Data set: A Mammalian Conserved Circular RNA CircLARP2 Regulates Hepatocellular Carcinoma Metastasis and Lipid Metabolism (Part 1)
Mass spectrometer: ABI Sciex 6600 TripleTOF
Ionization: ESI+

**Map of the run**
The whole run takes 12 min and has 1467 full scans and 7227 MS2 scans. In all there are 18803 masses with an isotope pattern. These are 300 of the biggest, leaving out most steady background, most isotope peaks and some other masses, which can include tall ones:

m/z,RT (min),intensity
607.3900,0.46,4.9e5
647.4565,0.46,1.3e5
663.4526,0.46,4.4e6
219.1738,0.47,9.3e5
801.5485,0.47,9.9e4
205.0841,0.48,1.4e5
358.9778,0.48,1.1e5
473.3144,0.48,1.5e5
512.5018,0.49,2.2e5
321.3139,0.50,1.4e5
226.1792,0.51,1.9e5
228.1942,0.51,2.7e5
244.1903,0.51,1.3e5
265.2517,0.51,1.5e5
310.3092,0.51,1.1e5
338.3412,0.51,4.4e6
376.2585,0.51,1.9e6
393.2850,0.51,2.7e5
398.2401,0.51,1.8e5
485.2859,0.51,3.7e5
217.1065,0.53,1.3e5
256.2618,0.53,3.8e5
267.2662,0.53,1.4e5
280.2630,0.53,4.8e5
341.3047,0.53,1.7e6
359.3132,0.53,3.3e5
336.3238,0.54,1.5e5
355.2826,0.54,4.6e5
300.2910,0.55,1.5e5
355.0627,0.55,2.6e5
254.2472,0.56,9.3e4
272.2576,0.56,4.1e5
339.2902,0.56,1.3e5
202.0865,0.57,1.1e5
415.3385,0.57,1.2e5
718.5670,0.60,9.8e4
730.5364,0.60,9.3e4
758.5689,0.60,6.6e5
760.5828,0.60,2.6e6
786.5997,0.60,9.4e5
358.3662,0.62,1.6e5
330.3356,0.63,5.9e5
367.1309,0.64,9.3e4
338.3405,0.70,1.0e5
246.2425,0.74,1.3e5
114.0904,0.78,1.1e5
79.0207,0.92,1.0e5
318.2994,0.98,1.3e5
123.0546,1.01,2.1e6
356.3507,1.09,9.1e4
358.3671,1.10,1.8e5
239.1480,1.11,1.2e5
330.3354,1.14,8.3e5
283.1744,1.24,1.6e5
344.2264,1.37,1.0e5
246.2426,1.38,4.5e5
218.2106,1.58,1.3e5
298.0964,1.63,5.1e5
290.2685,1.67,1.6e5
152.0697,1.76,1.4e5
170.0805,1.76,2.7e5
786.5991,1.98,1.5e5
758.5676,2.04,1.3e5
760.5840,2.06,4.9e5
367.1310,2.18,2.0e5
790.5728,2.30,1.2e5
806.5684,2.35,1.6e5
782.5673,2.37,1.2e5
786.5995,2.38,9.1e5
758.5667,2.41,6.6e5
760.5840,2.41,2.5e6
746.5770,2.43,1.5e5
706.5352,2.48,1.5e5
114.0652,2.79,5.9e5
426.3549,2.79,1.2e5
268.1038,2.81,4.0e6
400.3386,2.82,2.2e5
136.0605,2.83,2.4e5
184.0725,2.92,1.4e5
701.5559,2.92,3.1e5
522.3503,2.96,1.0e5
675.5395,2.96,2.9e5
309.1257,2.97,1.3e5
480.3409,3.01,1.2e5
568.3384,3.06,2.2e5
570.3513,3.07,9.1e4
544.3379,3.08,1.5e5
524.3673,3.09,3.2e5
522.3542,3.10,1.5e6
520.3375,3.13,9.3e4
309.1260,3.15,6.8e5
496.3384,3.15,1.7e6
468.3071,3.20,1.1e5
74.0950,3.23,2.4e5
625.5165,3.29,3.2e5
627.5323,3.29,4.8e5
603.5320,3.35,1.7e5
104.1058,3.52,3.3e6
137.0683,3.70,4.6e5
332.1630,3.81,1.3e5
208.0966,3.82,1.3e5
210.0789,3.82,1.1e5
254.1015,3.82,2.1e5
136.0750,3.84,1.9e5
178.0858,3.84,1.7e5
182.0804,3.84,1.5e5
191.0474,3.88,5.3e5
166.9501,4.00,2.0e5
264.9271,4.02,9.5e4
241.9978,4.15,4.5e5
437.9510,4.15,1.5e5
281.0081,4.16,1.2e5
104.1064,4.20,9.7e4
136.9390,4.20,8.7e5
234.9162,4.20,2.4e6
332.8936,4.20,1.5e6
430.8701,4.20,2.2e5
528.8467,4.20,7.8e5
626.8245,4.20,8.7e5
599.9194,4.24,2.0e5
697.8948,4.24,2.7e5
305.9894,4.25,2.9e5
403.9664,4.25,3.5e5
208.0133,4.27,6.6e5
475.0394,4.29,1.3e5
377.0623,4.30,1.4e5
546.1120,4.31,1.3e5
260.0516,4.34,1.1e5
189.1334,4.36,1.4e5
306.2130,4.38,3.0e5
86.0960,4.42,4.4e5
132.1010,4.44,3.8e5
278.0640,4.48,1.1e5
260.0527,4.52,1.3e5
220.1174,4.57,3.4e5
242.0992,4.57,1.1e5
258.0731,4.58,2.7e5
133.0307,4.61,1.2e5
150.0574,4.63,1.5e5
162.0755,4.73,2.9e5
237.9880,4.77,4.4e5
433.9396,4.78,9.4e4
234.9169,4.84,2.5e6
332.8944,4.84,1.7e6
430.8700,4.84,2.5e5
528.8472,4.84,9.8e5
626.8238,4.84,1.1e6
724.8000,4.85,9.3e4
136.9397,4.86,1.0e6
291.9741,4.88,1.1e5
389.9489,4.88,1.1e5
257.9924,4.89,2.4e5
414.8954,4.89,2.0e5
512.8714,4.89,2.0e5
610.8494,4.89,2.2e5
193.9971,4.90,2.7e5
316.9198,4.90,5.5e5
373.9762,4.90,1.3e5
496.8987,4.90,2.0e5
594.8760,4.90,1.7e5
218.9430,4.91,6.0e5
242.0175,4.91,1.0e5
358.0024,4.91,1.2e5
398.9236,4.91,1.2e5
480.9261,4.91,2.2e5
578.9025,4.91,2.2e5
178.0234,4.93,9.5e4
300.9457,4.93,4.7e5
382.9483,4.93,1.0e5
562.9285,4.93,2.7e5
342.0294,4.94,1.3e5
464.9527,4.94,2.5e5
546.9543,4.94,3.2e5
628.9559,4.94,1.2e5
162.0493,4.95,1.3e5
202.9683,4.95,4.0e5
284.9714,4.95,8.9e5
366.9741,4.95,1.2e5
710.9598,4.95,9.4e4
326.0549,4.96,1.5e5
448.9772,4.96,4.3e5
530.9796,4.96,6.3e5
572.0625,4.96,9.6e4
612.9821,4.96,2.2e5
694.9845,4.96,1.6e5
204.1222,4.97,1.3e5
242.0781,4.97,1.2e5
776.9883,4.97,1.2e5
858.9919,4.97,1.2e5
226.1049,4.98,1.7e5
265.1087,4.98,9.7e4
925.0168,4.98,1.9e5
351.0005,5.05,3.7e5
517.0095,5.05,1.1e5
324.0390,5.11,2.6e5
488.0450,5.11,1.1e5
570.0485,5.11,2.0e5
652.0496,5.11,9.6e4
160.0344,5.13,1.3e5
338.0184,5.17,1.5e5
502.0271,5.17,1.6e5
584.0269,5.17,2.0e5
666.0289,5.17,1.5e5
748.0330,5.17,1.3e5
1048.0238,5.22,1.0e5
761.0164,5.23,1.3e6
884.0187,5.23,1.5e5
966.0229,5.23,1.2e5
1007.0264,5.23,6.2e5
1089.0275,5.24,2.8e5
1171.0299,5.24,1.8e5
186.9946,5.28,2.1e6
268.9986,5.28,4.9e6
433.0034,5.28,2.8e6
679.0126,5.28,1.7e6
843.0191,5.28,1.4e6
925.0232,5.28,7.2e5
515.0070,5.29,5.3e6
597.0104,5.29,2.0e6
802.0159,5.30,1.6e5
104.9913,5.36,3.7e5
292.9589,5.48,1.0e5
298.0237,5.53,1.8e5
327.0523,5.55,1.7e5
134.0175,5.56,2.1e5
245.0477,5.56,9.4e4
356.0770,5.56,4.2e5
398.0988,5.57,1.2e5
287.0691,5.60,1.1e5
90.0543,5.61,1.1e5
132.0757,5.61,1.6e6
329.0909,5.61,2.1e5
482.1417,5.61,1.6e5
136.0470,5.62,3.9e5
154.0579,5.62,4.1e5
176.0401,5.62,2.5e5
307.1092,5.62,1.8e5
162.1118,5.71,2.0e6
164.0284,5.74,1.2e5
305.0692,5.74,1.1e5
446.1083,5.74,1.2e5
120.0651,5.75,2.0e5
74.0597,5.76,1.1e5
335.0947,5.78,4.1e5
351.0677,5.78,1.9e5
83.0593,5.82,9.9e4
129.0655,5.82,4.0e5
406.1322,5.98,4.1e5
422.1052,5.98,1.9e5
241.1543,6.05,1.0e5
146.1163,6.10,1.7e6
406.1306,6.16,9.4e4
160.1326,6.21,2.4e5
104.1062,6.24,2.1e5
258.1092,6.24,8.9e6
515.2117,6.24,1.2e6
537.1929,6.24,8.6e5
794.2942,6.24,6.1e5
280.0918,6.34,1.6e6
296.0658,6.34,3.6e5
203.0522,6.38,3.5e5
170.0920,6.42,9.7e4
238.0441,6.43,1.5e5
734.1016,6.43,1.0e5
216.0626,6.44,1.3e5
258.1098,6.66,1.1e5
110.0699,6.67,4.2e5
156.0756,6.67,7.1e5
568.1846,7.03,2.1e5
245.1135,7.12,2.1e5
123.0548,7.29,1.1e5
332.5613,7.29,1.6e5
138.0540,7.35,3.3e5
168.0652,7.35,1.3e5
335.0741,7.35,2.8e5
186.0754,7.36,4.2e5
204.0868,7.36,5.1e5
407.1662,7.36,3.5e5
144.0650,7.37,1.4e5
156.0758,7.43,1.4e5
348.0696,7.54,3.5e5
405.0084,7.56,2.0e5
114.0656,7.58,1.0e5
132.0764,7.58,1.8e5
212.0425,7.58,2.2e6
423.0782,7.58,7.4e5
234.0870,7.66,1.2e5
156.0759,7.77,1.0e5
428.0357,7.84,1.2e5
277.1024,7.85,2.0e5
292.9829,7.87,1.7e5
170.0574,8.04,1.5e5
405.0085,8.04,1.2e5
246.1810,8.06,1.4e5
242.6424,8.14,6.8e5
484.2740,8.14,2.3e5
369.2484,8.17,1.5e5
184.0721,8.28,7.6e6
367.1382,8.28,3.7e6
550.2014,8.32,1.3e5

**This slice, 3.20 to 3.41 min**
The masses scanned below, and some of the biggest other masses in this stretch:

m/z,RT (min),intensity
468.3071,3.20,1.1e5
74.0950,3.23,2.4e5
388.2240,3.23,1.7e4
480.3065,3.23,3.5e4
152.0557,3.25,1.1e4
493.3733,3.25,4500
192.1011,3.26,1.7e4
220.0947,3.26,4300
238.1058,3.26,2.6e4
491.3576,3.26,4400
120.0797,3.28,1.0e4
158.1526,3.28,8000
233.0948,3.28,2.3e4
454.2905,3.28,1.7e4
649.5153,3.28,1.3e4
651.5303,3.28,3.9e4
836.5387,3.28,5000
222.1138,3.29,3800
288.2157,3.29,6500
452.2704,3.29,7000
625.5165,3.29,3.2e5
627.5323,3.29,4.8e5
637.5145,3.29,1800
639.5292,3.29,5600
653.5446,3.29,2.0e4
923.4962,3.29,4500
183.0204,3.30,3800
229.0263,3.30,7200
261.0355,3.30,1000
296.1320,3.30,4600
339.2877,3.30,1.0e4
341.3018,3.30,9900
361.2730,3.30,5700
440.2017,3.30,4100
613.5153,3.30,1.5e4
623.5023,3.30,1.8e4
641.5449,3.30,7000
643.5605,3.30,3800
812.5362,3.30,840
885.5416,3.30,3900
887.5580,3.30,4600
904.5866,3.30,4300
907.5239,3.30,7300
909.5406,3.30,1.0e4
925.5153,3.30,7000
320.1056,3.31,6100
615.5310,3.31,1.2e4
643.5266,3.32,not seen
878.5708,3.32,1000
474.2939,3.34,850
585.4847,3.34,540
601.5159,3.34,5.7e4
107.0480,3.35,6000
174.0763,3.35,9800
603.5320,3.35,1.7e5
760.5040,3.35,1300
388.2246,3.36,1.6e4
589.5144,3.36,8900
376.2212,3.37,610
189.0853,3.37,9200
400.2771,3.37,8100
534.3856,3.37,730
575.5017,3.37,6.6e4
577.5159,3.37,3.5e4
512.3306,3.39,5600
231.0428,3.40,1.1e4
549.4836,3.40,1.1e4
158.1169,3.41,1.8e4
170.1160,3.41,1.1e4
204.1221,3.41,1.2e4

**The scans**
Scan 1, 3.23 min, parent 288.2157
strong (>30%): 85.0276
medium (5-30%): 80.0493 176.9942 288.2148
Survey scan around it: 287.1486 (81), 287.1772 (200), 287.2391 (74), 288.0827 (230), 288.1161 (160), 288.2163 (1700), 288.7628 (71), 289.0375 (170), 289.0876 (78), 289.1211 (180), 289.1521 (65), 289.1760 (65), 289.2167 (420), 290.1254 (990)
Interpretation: The ion is C15H30NO4+. Estimated probability 0.92. Class: Fatty Acyls.
Peaks: 80.0493 C5H6N+; 85.0276 C4H5O2+; 288.2148 precursor

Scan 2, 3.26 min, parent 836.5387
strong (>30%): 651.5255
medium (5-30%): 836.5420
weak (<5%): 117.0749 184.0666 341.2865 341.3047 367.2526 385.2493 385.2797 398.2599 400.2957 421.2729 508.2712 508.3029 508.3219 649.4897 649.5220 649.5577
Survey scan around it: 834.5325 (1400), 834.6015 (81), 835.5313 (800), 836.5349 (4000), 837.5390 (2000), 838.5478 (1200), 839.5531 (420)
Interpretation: The ion is C46H79NO10P+. Estimated probability 0.98. Class: Glycerophospholipids.

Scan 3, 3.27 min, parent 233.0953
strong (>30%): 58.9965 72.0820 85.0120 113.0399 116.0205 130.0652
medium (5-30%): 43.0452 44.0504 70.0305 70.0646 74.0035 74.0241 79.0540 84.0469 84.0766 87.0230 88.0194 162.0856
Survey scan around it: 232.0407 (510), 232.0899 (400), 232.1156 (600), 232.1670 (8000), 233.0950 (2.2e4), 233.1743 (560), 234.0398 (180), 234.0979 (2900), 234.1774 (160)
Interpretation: C9H17N2O3S+; most likely C9H16N2O3S as [M+H]+. No structure assigned.

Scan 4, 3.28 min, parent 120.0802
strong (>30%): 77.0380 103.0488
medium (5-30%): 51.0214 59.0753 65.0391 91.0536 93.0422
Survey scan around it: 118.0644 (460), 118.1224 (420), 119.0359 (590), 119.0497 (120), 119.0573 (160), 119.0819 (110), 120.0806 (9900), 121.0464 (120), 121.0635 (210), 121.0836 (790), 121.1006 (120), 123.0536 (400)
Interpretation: The ion is C8H10N+. Estimated probability 1.00. Class: Benzene and substituted derivatives.
Peaks: 65.0391 C5H5+; 77.0380 C6H5+; 91.0536 C7H7+

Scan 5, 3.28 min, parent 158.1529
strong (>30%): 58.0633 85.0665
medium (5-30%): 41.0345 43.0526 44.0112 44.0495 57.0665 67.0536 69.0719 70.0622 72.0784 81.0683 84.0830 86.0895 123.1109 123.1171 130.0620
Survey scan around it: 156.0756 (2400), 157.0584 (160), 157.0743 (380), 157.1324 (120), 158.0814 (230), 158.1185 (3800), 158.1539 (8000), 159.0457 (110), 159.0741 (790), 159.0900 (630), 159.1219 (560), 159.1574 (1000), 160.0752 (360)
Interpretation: The ion is C9H20NO+. A better scan would help confirm this. Much of the strong signal is not assigned to this ion.

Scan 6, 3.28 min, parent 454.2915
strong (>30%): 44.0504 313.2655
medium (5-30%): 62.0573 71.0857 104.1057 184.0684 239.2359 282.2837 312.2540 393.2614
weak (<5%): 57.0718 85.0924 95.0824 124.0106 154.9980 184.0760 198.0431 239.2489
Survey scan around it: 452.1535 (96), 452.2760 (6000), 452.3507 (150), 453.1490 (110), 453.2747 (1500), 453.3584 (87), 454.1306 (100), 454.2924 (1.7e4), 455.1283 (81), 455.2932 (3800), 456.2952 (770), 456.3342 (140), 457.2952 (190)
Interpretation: Tentative composition C21H45NO7P+. Estimated probability 0.87. Class: Glycerophospholipids. A better scan would help confirm this.
Peaks: 44.0504 C2H6N+; 71.0857 C5H11+; 104.1057 C5H14NO+; 239.2359 C16H31O+; 312.2540 C18H34NO3+

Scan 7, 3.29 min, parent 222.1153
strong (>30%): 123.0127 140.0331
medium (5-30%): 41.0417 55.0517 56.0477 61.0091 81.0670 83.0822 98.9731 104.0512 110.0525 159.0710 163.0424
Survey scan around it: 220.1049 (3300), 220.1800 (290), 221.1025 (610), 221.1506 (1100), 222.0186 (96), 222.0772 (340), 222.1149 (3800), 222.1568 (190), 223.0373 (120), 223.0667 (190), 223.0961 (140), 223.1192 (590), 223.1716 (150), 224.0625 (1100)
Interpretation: Tentative composition C9H20NO3S+.

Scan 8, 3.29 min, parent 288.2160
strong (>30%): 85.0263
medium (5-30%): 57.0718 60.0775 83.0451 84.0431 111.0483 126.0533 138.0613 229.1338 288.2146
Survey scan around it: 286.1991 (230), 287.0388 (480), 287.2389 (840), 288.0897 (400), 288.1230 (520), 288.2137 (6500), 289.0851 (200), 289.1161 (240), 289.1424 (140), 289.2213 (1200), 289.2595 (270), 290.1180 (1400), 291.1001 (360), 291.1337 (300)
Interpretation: The ion is C15H30NO4+. Much of the strong signal is not assigned to this ion.

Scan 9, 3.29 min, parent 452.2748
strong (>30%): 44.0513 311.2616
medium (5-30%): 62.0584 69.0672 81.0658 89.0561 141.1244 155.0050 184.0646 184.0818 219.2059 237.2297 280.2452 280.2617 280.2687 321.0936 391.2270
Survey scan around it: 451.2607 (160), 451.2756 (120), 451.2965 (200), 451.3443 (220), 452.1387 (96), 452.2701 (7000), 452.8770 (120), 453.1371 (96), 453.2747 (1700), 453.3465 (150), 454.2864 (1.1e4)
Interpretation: Tentative composition C21H43NO7P+. A better scan would help confirm this. Much of the strong signal is not assigned to this ion.

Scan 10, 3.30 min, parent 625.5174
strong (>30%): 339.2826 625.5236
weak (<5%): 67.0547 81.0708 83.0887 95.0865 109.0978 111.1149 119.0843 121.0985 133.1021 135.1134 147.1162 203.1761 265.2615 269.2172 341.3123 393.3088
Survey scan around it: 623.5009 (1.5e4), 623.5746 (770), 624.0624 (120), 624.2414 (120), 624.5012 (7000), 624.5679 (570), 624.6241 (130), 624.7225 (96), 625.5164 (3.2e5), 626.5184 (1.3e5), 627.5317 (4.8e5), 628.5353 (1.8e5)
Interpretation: Tentative composition C41H69O4+. A better scan would help confirm this.

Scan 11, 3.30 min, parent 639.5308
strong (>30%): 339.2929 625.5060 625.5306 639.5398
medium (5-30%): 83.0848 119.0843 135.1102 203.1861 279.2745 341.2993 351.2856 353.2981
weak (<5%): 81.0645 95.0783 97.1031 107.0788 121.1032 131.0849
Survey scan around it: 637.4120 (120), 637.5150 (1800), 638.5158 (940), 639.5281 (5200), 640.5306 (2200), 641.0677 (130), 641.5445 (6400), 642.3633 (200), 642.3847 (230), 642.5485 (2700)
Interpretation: Small ions: 131.0849 C10H11+, 83.0848 C6H11+. Formula: undetermined. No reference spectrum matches.

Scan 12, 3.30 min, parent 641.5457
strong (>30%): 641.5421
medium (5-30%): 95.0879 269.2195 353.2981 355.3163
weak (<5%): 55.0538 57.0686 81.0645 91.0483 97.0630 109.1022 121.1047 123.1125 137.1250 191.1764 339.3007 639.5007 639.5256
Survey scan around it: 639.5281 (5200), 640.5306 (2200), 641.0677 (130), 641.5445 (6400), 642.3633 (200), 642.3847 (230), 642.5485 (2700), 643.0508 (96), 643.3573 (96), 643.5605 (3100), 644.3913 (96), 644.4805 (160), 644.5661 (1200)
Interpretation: Small ions: 109.1022 C8H13+, 57.0686 C4H9+, 55.0538 C4H7+. Formula: undetermined. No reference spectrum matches.

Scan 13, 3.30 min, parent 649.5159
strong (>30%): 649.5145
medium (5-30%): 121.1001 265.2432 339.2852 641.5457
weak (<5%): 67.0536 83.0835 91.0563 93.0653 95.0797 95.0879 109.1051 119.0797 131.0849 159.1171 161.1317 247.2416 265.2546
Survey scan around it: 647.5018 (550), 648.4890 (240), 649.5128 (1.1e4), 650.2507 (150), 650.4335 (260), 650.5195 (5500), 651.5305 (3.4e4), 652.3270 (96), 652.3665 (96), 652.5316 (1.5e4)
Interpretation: Small ions: 159.1171 C12H15+, 131.0849 C10H11+. Formula: undetermined. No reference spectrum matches.

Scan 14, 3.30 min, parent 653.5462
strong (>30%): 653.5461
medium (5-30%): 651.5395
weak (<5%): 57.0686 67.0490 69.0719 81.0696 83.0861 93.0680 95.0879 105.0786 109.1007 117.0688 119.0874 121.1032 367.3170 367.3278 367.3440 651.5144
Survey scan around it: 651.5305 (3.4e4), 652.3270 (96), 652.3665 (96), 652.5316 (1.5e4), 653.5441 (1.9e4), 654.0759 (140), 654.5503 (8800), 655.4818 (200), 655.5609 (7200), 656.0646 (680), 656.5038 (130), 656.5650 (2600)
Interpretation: Tentative composition C38H73N2O6+. The call may need more than this one scan.

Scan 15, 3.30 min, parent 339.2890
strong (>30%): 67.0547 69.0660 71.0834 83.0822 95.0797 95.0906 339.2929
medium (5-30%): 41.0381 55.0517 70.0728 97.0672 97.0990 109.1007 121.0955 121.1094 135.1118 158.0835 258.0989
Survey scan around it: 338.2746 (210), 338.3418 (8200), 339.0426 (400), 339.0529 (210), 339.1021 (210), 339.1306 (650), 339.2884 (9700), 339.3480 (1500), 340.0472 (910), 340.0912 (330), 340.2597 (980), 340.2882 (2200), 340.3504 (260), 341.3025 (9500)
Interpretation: The ion is C21H39O3+. Much of the strong signal is not assigned to this ion.

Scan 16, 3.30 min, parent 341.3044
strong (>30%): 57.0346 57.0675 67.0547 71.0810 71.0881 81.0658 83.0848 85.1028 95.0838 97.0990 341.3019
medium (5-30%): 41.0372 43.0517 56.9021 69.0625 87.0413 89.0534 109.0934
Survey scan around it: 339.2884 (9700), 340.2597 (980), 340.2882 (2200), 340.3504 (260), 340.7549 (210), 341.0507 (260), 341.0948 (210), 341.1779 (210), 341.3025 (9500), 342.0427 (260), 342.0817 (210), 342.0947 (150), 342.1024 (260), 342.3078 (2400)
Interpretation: Tentative composition C21H41O3+. Possibly formed in the source. Much of the strong signal is not assigned to this ion.

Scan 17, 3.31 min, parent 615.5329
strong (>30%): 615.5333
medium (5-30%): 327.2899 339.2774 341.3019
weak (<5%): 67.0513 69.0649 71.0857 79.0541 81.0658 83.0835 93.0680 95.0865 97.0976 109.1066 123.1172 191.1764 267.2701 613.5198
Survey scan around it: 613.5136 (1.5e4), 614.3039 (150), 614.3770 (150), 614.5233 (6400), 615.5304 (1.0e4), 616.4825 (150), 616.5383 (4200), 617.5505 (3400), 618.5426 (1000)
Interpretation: Small ions: 123.1172 C9H15+, 95.0865 C7H11+, 79.0541 C6H7+, 71.0857 C5H11+. Formula: undetermined. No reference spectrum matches.

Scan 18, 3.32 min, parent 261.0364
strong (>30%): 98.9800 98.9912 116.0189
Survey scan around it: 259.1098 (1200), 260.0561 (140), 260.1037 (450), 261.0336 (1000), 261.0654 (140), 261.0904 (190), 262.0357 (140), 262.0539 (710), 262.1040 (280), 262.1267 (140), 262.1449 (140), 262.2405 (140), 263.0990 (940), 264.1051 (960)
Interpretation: Tentative composition C6H14O9P+. Much of the strong signal is not assigned to this ion.

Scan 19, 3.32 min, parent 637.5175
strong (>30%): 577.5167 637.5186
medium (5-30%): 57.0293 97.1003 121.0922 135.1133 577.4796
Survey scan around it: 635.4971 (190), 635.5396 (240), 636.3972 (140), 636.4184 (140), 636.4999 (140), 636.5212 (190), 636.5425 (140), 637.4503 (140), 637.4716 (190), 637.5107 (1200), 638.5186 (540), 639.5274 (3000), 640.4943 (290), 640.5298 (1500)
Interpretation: Tentative composition C42H69O4+.

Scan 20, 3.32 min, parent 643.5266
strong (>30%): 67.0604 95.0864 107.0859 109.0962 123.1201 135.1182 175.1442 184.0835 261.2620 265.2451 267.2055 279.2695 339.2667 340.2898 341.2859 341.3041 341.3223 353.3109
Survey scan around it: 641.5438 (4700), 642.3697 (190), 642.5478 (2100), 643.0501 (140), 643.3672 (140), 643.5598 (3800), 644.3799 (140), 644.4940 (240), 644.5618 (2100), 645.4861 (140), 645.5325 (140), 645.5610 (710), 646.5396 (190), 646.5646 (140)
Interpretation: Tentative composition C41H71O5+.

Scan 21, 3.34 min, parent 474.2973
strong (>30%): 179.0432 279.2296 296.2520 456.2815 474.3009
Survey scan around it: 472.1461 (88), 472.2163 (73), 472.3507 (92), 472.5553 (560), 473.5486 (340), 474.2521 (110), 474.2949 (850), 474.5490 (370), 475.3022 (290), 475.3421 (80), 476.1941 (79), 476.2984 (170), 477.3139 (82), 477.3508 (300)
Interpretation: Tentative composition C24H45NO6P+. This ion alone may not settle the call.

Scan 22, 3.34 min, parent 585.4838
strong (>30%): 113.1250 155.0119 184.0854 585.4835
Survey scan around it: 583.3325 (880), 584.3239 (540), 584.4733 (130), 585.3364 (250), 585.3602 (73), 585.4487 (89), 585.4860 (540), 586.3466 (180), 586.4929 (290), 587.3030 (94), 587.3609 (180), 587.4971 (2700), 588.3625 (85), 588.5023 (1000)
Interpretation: Tentative composition C36H66NaO4+. This ion alone may not settle the call. The spectrum may be mixed.

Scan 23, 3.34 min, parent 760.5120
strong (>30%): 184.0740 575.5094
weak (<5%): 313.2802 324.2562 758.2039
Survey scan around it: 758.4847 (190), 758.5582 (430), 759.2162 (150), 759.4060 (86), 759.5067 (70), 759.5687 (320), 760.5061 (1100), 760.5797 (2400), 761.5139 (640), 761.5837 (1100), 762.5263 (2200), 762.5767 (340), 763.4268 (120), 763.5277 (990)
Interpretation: C40H75NO10P+; most likely C40H74NO10P as [M+H]+. No structure assigned. Estimated probability 0.94. Class: Glycerophospholipids.

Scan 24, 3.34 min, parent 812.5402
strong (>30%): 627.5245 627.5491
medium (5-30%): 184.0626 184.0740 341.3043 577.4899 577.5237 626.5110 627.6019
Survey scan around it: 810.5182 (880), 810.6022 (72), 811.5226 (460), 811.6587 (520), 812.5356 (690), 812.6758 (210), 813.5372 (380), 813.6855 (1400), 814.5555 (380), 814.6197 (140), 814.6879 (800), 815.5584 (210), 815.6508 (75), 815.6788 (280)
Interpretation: Likely the lipid PS 38:4 (C44H78NO10P, [M+H]+). Estimated probability 0.80.
Peaks: 341.3043 C21H41O3+; 627.6019 C43H79O2+

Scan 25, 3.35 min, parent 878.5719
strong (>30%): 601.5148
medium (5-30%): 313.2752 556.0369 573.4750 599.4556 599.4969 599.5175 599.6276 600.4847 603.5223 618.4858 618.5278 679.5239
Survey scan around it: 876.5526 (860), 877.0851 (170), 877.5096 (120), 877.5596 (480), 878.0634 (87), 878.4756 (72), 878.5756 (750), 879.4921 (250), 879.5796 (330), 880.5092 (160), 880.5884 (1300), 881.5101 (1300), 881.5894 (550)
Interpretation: PI 36:3, C45H81O13P, [M+NH4]+; phosphatidylinositol by its class-specific fragments.
Peaks: 600.4847 C34H66NO7+; 601.5148 C39H69O4+; 618.4858 C34H69NO6P+

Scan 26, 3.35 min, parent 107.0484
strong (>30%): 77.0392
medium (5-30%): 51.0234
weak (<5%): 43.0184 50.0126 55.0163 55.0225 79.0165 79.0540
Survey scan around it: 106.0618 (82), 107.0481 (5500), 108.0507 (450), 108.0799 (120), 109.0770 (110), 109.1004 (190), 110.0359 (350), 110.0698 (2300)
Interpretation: The ion is C7H7O+. Estimated probability 1.00.
Peaks: 43.0184 C2H3O+; 51.0234 C4H3+; 77.0392 C6H5+; 79.0165 C5H3O+; 79.0540 C6H7+

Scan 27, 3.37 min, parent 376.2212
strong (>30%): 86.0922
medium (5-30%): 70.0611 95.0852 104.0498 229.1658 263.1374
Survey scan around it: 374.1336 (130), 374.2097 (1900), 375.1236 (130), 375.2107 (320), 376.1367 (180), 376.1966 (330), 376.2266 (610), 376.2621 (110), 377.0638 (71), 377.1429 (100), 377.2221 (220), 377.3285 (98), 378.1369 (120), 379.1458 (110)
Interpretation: Small ions: 104.0498 C7H6N+, 95.0852 C7H11+. Formula: undetermined. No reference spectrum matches.

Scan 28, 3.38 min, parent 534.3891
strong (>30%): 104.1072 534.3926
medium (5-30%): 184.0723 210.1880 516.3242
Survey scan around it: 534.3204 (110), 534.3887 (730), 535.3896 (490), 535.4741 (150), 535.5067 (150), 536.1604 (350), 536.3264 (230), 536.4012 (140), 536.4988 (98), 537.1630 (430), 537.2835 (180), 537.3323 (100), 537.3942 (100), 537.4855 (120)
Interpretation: Tentatively the lipid LPC O-20:2 (C28H56NO6P, [M+H]+). Estimated probability 0.53.
Peaks: 104.1072 C5H14NO+; 184.0723 C5H15NO4P+; 534.3926 precursor

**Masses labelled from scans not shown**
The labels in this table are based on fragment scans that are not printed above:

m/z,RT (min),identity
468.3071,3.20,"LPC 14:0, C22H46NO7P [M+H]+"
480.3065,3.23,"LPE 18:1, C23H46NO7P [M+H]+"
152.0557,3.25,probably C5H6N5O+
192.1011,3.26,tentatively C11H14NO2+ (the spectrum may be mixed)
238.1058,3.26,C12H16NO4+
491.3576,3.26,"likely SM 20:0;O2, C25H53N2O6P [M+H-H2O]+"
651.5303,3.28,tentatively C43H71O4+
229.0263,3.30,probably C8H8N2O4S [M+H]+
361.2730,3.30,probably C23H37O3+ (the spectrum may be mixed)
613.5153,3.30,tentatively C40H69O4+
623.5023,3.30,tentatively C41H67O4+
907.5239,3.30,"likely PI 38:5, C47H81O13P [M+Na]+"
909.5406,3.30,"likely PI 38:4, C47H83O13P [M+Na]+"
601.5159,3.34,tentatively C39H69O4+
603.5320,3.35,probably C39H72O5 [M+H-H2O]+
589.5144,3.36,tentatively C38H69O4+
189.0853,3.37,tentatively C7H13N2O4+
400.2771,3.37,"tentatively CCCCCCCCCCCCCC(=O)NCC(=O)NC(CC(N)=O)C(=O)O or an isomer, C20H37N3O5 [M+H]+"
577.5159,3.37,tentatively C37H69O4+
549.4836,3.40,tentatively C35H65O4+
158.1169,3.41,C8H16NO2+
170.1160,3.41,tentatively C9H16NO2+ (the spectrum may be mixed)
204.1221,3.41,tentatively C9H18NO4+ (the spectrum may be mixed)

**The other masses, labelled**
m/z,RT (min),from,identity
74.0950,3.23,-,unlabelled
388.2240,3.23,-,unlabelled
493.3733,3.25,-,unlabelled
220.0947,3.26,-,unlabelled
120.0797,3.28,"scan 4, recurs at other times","C8H10N+ (perhaps background, or a peak's tail)"
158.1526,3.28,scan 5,probably C9H20NO+ (the spectrum may be mixed)
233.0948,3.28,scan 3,probably C9H16N2O3S [M+H]+
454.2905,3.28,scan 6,tentatively C21H45NO7P+
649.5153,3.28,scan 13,unlabelled
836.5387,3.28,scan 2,C46H79NO10P+
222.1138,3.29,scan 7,tentatively C9H20NO3S+
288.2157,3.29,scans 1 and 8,C15H30NO4+
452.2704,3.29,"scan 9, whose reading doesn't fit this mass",unlabelled
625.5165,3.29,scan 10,tentatively C41H69O4+
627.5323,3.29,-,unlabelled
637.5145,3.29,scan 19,tentatively C42H69O4+
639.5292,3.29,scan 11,unlabelled
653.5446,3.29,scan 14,tentatively C38H73N2O6+
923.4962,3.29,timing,probably [M+K]+ of the molecule that gives 907.5239 (likely PI 38:5)
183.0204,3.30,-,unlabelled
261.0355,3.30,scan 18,tentatively C6H14O9P+ (the spectrum may be mixed)
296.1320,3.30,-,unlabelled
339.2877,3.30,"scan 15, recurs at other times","probably C21H39O3+ (the spectrum may be mixed) (perhaps background, or a peak's tail)"
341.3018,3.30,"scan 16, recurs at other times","tentatively C21H41O3+ (the spectrum may be mixed) (perhaps background, or a peak's tail)"
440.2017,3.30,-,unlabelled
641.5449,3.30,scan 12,unlabelled
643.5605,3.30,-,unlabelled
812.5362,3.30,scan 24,"likely PS 38:4, C44H78NO10P [M+H]+"
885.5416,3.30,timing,probably [M+H]+ of the molecule that gives 907.5239 (likely PI 38:5)
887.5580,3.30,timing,probably [M+H]+ of the molecule that gives 909.5406 (likely PI 38:4)
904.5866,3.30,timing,probably [M+NH4]+ of the molecule that gives 909.5406 (likely PI 38:4)
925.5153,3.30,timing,probably [M+K]+ of the molecule that gives 909.5406 (likely PI 38:4)
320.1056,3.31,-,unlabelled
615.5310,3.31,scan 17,unlabelled
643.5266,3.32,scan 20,"tentatively C41H71O5+ (not in the survey scan, so doubtful)"
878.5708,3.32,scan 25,"PI 36:3, C45H81O13P [M+NH4]+"
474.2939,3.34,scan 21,tentatively C24H45NO6P+
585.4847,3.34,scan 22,tentatively C36H66NaO4+ (the spectrum may be mixed)
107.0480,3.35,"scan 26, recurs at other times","C7H7O+ (perhaps background, or a peak's tail)"
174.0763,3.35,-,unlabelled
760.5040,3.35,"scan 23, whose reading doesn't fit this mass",unlabelled
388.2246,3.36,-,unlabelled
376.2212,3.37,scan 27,unlabelled
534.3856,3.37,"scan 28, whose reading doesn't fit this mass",unlabelled
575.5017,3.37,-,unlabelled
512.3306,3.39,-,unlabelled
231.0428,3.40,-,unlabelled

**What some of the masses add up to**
- At 3.30 min, 4 masses probably come from one molecule, likely PI 38:4 (C47H83O13P): 909.5406 [M+Na]+, 887.5580 [M+H]+, 904.5866 [M+NH4]+ and 925.5153 [M+K]+.
- At 3.30 min, 3 masses probably come from one molecule, likely PI 38:5 (C47H81O13P): 907.5239 [M+Na]+, 885.5416 [M+H]+ and 923.4962 [M+K]+.